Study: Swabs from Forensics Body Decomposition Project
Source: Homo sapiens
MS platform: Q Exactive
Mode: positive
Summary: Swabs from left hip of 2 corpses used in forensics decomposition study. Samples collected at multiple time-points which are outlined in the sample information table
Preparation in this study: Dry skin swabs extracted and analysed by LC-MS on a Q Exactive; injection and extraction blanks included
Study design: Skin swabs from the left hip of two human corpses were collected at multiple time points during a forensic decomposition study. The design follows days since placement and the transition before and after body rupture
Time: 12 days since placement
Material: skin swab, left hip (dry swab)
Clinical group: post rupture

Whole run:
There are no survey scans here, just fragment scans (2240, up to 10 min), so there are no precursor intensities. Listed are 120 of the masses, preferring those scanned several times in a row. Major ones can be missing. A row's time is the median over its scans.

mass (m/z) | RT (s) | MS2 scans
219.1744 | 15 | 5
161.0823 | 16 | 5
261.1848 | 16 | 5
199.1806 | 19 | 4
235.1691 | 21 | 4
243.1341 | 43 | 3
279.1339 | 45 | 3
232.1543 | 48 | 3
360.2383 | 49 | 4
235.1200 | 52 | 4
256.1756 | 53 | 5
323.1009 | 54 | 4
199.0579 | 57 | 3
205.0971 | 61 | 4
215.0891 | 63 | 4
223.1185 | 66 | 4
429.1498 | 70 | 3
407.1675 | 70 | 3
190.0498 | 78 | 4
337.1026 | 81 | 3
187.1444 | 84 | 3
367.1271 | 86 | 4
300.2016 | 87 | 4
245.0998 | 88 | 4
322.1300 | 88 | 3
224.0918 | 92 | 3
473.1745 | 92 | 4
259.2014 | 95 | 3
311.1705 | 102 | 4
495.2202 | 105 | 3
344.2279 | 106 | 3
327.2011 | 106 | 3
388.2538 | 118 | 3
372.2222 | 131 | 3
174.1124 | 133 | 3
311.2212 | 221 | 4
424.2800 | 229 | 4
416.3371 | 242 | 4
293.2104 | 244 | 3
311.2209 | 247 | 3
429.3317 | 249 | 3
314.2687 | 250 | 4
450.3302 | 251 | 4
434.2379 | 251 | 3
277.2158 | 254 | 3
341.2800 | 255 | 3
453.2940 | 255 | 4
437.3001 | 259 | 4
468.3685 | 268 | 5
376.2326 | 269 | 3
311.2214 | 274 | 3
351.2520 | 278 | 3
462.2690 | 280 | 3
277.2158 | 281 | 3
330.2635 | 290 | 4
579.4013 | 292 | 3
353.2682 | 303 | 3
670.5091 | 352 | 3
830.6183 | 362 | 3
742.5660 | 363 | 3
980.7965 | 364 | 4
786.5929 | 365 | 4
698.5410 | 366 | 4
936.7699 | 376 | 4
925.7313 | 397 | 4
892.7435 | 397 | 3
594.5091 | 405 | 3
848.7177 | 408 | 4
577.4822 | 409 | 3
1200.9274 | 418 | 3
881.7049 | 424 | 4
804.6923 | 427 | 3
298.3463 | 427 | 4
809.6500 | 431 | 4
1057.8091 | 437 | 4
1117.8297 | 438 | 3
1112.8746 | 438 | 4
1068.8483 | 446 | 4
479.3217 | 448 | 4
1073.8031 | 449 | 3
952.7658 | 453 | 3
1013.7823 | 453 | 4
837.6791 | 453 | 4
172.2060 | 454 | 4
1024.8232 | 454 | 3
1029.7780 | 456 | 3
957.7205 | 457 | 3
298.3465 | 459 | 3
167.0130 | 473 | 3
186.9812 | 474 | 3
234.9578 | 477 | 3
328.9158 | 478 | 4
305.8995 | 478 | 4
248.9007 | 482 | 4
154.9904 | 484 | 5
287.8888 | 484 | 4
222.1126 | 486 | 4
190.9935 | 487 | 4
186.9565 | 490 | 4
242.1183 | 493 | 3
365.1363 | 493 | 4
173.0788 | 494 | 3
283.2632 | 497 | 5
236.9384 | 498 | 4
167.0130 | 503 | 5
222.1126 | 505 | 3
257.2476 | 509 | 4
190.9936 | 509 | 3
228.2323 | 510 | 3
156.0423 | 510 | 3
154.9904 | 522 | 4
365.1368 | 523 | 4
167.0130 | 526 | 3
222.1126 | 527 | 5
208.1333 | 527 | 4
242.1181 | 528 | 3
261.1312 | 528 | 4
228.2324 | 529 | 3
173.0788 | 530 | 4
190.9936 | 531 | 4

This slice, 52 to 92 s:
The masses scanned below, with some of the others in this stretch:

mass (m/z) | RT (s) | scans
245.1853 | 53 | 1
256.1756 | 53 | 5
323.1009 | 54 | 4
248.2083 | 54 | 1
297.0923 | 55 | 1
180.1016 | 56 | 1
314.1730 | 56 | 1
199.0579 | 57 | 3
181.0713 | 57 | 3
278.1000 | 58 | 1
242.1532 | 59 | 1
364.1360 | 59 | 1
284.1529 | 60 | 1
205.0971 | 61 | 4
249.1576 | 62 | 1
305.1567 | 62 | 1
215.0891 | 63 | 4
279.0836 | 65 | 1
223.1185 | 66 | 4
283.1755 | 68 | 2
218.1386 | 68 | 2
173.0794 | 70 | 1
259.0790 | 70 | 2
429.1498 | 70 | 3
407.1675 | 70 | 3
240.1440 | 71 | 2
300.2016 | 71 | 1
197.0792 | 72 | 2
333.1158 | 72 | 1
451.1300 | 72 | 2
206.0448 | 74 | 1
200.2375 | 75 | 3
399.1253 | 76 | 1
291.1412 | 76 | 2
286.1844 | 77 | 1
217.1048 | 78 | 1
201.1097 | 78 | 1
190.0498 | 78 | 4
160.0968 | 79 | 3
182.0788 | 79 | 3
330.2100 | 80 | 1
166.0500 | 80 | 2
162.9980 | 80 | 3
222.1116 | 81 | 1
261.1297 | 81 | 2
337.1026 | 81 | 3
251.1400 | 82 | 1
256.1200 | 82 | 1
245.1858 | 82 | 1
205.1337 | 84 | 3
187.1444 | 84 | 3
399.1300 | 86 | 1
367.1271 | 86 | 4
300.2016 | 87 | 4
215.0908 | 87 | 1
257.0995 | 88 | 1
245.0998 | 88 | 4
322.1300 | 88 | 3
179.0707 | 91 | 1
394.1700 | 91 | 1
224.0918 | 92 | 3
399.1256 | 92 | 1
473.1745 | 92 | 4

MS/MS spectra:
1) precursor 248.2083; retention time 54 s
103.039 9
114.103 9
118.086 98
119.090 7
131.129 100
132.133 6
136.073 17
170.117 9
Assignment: By mass alone: 131.129 C5H15N4+. Candidate ion formulas, none certain: C10H26N5O2+, score 0.12.

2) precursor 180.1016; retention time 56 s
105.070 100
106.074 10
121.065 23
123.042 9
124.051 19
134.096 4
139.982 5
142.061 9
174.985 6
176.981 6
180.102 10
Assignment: Best ion formula, uncertain: C10H14NO2+. This spectrum alone may not be enough to confirm it. (p = 0.55).
Assigned peaks: m/z 105.070 C8H9+ loss of C2H5NO2 | m/z 121.065 C8H9O+ loss of C2H5NO | m/z 134.096 C9H12N+ loss of CH2O2 | m/z 180.102 precursor

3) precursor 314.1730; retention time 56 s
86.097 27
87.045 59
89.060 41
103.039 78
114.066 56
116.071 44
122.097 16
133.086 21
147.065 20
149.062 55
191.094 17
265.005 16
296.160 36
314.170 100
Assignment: By mass alone: 122.097 C8H12N+, 116.071 C5H10NO2+, 103.039 C4H7O3+, 89.060 C4H9O2+, 87.045 C4H7O2+, 86.097 C5H12N+. Often a marker: 89.060 (polyethylene glycol unit), 86.097 (leucine or isoleucine immonium); isomers are possible.

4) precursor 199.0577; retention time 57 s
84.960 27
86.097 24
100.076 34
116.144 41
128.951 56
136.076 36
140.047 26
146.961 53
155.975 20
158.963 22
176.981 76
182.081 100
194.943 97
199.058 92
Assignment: Unassigned.

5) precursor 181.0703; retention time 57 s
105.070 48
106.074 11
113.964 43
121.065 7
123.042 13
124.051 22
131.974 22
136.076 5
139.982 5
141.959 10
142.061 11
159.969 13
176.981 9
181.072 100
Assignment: By mass alone: 142.061 C5H8N3O2+, 105.070 C8H9+.

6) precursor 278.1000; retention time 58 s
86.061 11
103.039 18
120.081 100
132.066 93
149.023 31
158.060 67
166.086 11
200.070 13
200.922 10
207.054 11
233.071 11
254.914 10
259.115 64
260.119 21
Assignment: By mass alone: 132.066 C5H10NO3+, 120.081 C8H10N+, 103.039 C4H7O3+, 86.061 C4H8NO+. Often a marker: 120.081 (phenylalanine immonium); isomers are possible.

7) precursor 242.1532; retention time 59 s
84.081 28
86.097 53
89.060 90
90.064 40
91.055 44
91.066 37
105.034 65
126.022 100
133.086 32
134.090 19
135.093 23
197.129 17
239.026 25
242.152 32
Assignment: Best ion formula, uncertain: C16H20NO+. Some main peaks are unassigned, so the spectrum may be mixed.

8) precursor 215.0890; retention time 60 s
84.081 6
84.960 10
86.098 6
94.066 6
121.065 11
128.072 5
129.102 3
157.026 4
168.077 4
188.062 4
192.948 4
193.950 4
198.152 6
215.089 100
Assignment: By mass alone: 94.066 C6H8N+, 84.081 C5H10N+. Often a marker: 84.081 (lysine or pipecolate immonium); isomers are possible.

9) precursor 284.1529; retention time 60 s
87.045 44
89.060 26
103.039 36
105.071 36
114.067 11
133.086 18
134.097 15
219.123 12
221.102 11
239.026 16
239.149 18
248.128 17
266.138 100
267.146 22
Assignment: By mass alone: 134.097 C9H12N+, 89.060 C4H9O2+. Often a marker: 89.060 (polyethylene glycol unit); isomers are possible.

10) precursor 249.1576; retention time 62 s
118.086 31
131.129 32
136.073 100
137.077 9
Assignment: Best ion formula, uncertain: C12H22N2NaO2+. (p = 0.51).
Assigned peaks: m/z 118.086 C5H12NO2+ | m/z 136.073 C6H11NNaO+

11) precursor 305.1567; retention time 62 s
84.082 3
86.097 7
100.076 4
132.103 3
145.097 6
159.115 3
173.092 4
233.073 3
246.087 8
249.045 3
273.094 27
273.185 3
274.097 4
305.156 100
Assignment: By mass alone: 173.092 C7H13N2O3+, 145.097 C6H13N2O2+, 100.076 C5H10NO+, 86.097 C5H12N+. Often a marker: 86.097 (leucine or isoleucine immonium); isomers are possible.

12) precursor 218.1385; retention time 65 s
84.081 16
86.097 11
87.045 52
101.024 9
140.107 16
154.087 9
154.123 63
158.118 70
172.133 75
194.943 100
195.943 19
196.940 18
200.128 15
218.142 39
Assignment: Composition C10H20NO4+; not identified further. (p = 1.00). Class: Carboxylic acids and derivatives.
Assigned peaks: m/z 84.081 C5H10N+ | m/z 86.097 C5H12N+ | m/z 87.045 C4H7O2+ | m/z 101.024 C4H5O3+ | m/z 140.107 C8H14NO+ loss of C2H6O3 | m/z 154.087 C8H12NO2+ | m/z 154.123 C9H16NO+ loss of CH2O2 + H2O | m/z 158.118 C8H16NO2+ loss of C2H4O2 | m/z 172.133 C9H18NO2+ loss of CH2O2 | m/z 200.128 C10H18NO3+ loss of H2O | m/z 218.142 precursor

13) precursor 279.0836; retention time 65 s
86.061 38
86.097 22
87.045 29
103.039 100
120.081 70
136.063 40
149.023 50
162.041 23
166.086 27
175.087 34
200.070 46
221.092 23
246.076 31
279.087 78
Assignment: By mass alone: 120.081 C8H10N+, 103.039 C4H7O3+, 87.045 C4H7O2+, 86.061 C4H8NO+. Often a marker: 120.081 (phenylalanine immonium); isomers are possible.

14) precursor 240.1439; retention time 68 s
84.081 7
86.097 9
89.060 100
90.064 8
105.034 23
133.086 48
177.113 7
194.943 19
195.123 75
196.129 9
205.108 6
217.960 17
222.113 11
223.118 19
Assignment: Ion C9H22NO6+, likely [M+NH4]+ of C9H18O6; structure open. (p = 0.87).
Candidates for C9H18O6 [M+NH4]+, with the chance of each: 0.51 2-[2-[2-(2-hydroxyethoxy)ethoxy]ethoxy]ethyl formate, O=COCCOCCOCCOCCO | 0.49 something else
Assigned peaks: m/z 89.060 C4H9O2+ | m/z 105.034 C7H5O+ | m/z 177.113 C8H17O4+ loss of CH5NO2 | m/z 195.123 C8H19O5+ loss of CH3NO | m/z 205.108 C9H17O5+ loss of H2O + NH3 | m/z 223.118 C9H19O6+ loss of NH3

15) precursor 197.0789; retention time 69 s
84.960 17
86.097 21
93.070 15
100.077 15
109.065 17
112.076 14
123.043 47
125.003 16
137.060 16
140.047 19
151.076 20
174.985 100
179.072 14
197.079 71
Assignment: Unassigned.

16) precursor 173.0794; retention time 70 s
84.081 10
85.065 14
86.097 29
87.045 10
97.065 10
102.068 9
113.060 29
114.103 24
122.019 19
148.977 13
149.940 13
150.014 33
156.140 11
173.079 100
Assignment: By mass alone: 97.065 C6H9O+, 87.045 C4H7O2+, 85.065 C5H9O+.

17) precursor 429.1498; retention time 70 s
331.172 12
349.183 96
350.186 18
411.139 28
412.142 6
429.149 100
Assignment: Ion C14H31NaO11P+, likely [M+Na]+ of C14H31O11P; structure open. (p = 0.93).
Candidates for C14H31O11P [M+Na]+, with the chance of each: 0.23 O=P(O)(O)OCCOCCOCCOCCOCCOCCOCCO (in silico) | 0.77 something else
Assigned peaks: m/z 331.172 C14H28NaO7+ loss of H3PO4 | m/z 349.183 C14H30NaO8+ loss of HPO3 | m/z 411.139 C14H29NaO10P+ loss of H2O | m/z 429.149 precursor

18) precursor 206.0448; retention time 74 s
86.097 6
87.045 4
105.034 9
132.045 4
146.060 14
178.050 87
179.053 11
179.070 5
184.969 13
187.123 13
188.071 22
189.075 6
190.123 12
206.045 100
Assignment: Tentatively xanthurenic acid, O=C(O)c1cc(O)c2cccc(O)c2n1 (C10H7NO4, [M+H]+). (p = 0.57). Class: Quinolines and derivatives.
Candidates for C10H7NO4 [M+H]+, with the chance of each: 0.57 xanthurenic acid, O=C(O)c1cc(O)c2cccc(O)c2n1 | 0.43 something else
Assigned peaks: m/z 105.034 C7H5O+ | m/z 132.045 C8H6NO+ loss of C2H2O3 | m/z 178.050 C9H8NO3+ loss of CO | m/z 206.045 precursor

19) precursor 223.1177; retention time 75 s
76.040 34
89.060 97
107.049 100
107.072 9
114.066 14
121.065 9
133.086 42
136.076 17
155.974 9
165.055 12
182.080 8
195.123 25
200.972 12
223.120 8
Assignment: Elutes with scan 14, and the two masses fit one molecule, C9H18O6, as [M+NH4]+ there and [M+H]+ here. So this ion is probably C9H19O6+.
Candidates for C9H18O6 [M+H]+, with the chance of each: 0.32 2-[2-[2-(2-hydroxyethoxy)ethoxy]ethoxy]ethyl formate, O=COCCOCCOCCOCCO | 0.68 something else
Assigned peaks: m/z 89.060 C4H9O2+ | m/z 107.049 C7H7O+ | m/z 121.065 C8H9O+ | m/z 195.123 C8H19O5+ loss of CO | m/z 223.120 precursor

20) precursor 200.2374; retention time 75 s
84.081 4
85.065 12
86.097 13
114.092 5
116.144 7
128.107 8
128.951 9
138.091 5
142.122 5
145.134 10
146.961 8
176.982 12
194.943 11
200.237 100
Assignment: Likely inorganic or metal-containing ion. A better scan would help confirm this. (p = 0.78)

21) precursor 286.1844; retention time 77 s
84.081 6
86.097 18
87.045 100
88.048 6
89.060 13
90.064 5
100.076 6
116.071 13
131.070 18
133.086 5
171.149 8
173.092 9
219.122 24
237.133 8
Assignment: Ion C11H28NO7+, likely [M+NH4]+ of C11H24O7; structure open. (p = 0.86).
Candidates for C11H24O7 [M+NH4]+, with the chance of each: 0.11 COC(O)COCCOCCOCCOCCO | 0.89 something else
Assigned peaks: m/z 87.045 C4H7O2+ | m/z 89.060 C4H9O2+ | m/z 131.070 C6H11O3+ | m/z 219.122 C10H19O5+ | m/z 237.133 C10H21O6+

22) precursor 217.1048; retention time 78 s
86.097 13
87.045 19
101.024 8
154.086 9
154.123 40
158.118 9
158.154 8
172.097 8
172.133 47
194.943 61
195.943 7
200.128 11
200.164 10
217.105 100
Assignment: Likely inorganic or metal-containing ion. A better scan would help confirm this. (p = 0.78)

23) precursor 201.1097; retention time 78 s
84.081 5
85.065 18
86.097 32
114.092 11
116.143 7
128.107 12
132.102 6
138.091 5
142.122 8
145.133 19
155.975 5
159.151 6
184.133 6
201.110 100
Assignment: By mass alone: 84.081 C5H10N+. Often a marker: 84.081 (lysine or pipecolate immonium); isomers are possible.

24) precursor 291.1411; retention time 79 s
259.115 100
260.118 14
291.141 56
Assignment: Appears at about the same time as scan 21, and the two masses fit one molecule, C11H24O7, as [M+NH4]+ there and [M+Na]+ here. That would make the ion C11H24NaO7+.
Assigned peaks: m/z 259.115 C10H20NaO6+ loss of CH4O | m/z 291.141 precursor

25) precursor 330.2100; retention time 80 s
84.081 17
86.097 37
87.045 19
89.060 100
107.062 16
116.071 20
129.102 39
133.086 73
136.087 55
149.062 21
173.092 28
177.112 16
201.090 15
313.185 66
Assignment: Mass differences fit NH3 to 313.185. By mass alone: 116.071 C5H10NO2+, 89.060 C4H9O2+, 87.045 C4H7O2+, 86.097 C5H12N+, 84.081 C5H10N+. Often a marker: 89.060 (polyethylene glycol unit), 86.097 (leucine or isoleucine immonium), 84.081 (lysine or pipecolate immonium); isomers are possible.

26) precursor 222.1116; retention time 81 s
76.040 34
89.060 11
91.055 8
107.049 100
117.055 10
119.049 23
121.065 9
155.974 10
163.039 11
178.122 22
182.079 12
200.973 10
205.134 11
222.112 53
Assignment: Ion C12H16NO3+, likely [M+H]+ of C12H15NO3; structure open. (p = 0.76).
Assigned peaks: m/z 76.040 C2H6NO2+ | m/z 91.055 C7H7+ | m/z 107.049 C7H7O+ | m/z 117.055 C5H9O3+ | m/z 119.049 C8H7O+ | m/z 121.065 C8H9O+ | m/z 163.039 C9H7O3+ loss of C3H9N | m/z 178.122 C11H16NO+ loss of CO2 | m/z 222.112 precursor

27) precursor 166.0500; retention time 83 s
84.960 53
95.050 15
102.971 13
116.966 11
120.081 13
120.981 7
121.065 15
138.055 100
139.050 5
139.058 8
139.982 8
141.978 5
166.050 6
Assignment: Best ion formula, uncertain: C8H8NO3+. (p = 0.76).
Assigned peaks: m/z 95.050 C6H7O+ loss of C2HNO2 | m/z 138.055 C7H8NO2+ loss of CO | m/z 166.050 precursor

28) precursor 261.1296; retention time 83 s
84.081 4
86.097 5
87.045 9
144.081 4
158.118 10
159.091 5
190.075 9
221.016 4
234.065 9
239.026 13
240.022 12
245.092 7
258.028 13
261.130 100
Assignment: No confident match or formula.

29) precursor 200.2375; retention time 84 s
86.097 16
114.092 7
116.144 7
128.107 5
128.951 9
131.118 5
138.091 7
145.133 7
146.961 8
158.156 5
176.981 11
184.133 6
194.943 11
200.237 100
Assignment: Likely inorganic or metal-containing ion. A better scan would help confirm this. (p = 0.78)

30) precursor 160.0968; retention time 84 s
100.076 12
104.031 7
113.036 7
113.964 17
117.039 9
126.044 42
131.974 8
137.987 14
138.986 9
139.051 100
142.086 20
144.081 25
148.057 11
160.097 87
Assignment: Best ion formula, uncertain: C7H14NO3+. Some main peaks are unassigned, so the spectrum may be mixed.

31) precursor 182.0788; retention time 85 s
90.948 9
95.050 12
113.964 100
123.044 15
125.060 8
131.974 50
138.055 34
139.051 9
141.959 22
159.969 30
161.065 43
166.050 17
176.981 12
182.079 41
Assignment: Best ion formula, uncertain: C7H13NNaO3+. This ion alone may not settle the call. Some main peaks are unassigned, so the spectrum may be mixed.

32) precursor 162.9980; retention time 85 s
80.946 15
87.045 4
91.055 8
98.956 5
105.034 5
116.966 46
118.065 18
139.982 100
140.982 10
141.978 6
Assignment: Likely inorganic or metal-containing ion. (p = 0.80)

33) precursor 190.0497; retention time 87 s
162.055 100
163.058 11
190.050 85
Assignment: [M+H]+ of C10H7NO3, probably Kynurenic acid, O=C(O)c1cc(=O)c2ccccc2[nH]1. (p = 0.77). Class: Quinolines and derivatives.
Candidates for C10H7NO3 [M+H]+, with the chance of each: 0.77 Kynurenic acid, O=C(O)c1cc(=O)c2ccccc2[nH]1 | 0.23 something else
Assigned peaks: m/z 162.055 C9H8NO2+ loss of CO | m/z 190.050 precursor

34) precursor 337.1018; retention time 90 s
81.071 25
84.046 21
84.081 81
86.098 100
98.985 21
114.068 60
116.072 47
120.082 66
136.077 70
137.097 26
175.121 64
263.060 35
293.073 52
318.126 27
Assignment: By mass alone: 137.097 C9H13O+, 136.077 C8H10NO+, 84.081 C5H10N+, 81.071 C6H9+. Often a marker: 136.077 (tyrosine immonium), 84.081 (lysine or pipecolate immonium); isomers are possible.

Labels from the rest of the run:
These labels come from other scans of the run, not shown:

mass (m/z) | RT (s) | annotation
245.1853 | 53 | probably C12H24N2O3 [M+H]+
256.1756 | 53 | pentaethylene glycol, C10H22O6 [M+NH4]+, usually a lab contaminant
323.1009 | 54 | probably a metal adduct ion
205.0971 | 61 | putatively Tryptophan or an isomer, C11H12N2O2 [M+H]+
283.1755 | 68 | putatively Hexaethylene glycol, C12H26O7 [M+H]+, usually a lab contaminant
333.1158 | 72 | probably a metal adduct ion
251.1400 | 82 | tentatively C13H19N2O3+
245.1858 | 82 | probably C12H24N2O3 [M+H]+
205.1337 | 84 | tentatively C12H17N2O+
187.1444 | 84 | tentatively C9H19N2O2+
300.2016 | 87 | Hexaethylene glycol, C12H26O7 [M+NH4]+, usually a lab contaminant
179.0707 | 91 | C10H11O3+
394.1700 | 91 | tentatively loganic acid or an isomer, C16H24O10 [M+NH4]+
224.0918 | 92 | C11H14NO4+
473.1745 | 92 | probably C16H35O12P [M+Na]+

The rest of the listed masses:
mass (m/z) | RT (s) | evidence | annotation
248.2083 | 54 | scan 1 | no label
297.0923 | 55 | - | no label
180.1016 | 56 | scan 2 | tentatively C10H14NO2+
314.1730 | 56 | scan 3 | no label
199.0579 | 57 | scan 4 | no label
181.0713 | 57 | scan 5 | no label
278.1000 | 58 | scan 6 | no label
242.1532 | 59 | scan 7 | tentatively C16H20NO+ (the spectrum may be mixed)
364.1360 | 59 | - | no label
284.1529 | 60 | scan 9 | no label
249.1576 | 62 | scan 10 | tentatively C12H22N2NaO2+
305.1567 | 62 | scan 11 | no label
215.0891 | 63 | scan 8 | no label
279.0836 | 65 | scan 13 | no label
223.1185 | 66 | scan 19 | probably C9H18O6 [M+H]+
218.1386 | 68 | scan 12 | C10H20NO4+
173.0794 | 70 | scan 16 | no label
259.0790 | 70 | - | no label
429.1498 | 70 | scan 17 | probably C14H31O11P [M+Na]+
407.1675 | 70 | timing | probably [M+H]+ of the molecule that gives 429.1498 (C14H31O11P)
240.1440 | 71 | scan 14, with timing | probably [M+NH4]+ of the molecule that gives 223.1185 (C9H18O6)
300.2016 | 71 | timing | probably [M+NH4]+ of the molecule that gives 283.1755 (putatively Hexaethylene glycol), usually a lab contaminant
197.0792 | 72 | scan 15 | no label
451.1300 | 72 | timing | probably [M+2Na-H]+ of the molecule that gives 429.1498 (C14H31O11P)
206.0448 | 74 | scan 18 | tentatively xanthurenic acid, C10H7NO4 [M+H]+
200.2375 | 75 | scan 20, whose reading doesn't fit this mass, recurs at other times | no label (perhaps background, or a peak's tail)
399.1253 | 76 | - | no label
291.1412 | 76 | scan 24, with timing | probably [M+Na]+ of the molecule that gives 286.1844 (C11H24O7)
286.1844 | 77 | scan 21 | probably C11H24O7 [M+NH4]+
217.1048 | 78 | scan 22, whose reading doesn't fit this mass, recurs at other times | no label (perhaps background, or a peak's tail)
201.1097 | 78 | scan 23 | no label
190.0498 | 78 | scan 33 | likely Kynurenic acid, C10H7NO3 [M+H]+
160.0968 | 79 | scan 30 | tentatively C7H14NO3+ (the spectrum may be mixed)
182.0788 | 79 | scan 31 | tentatively C7H13NNaO3+ (the spectrum may be mixed)
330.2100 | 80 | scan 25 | no label
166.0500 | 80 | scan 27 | tentatively C8H8NO3+
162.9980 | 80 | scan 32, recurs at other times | probably an inorganic or metal-containing ion (perhaps background, or a peak's tail)
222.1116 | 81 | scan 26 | probably C12H15NO3 [M+H]+
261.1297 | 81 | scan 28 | no label
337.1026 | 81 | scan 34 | no label
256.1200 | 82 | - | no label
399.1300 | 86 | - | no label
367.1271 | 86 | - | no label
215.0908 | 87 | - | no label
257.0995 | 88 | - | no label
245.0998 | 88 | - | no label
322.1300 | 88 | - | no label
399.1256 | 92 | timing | probably [M+Na]+ of the molecule that gives 394.1700 (tentatively loganic acid or an isomer)

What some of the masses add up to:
- At 66 s, 2 masses probably come from one molecule, C9H18O6: 223.1185 [M+H]+ and 240.1440 [M+NH4]+.
- At 68 s, 2 masses probably come from one molecule, putatively Hexaethylene glycol (C12H26O7), usually a lab contaminant: 283.1755 [M+H]+ and 300.2016 [M+NH4]+.
- At 70 s, 3 masses probably come from one molecule, C14H31O11P: 429.1498 [M+Na]+, 407.1675 [M+H]+ and 451.1300 [M+2Na-H]+.
- At 77 s, 2 masses probably come from one molecule, C11H24O7: 286.1844 [M+NH4]+ and 291.1412 [M+Na]+.
- At 91 s, 2 masses probably come from one molecule, tentatively loganic acid or an isomer (C16H24O10): 394.1700 [M+NH4]+ and 399.1256 [M+Na]+.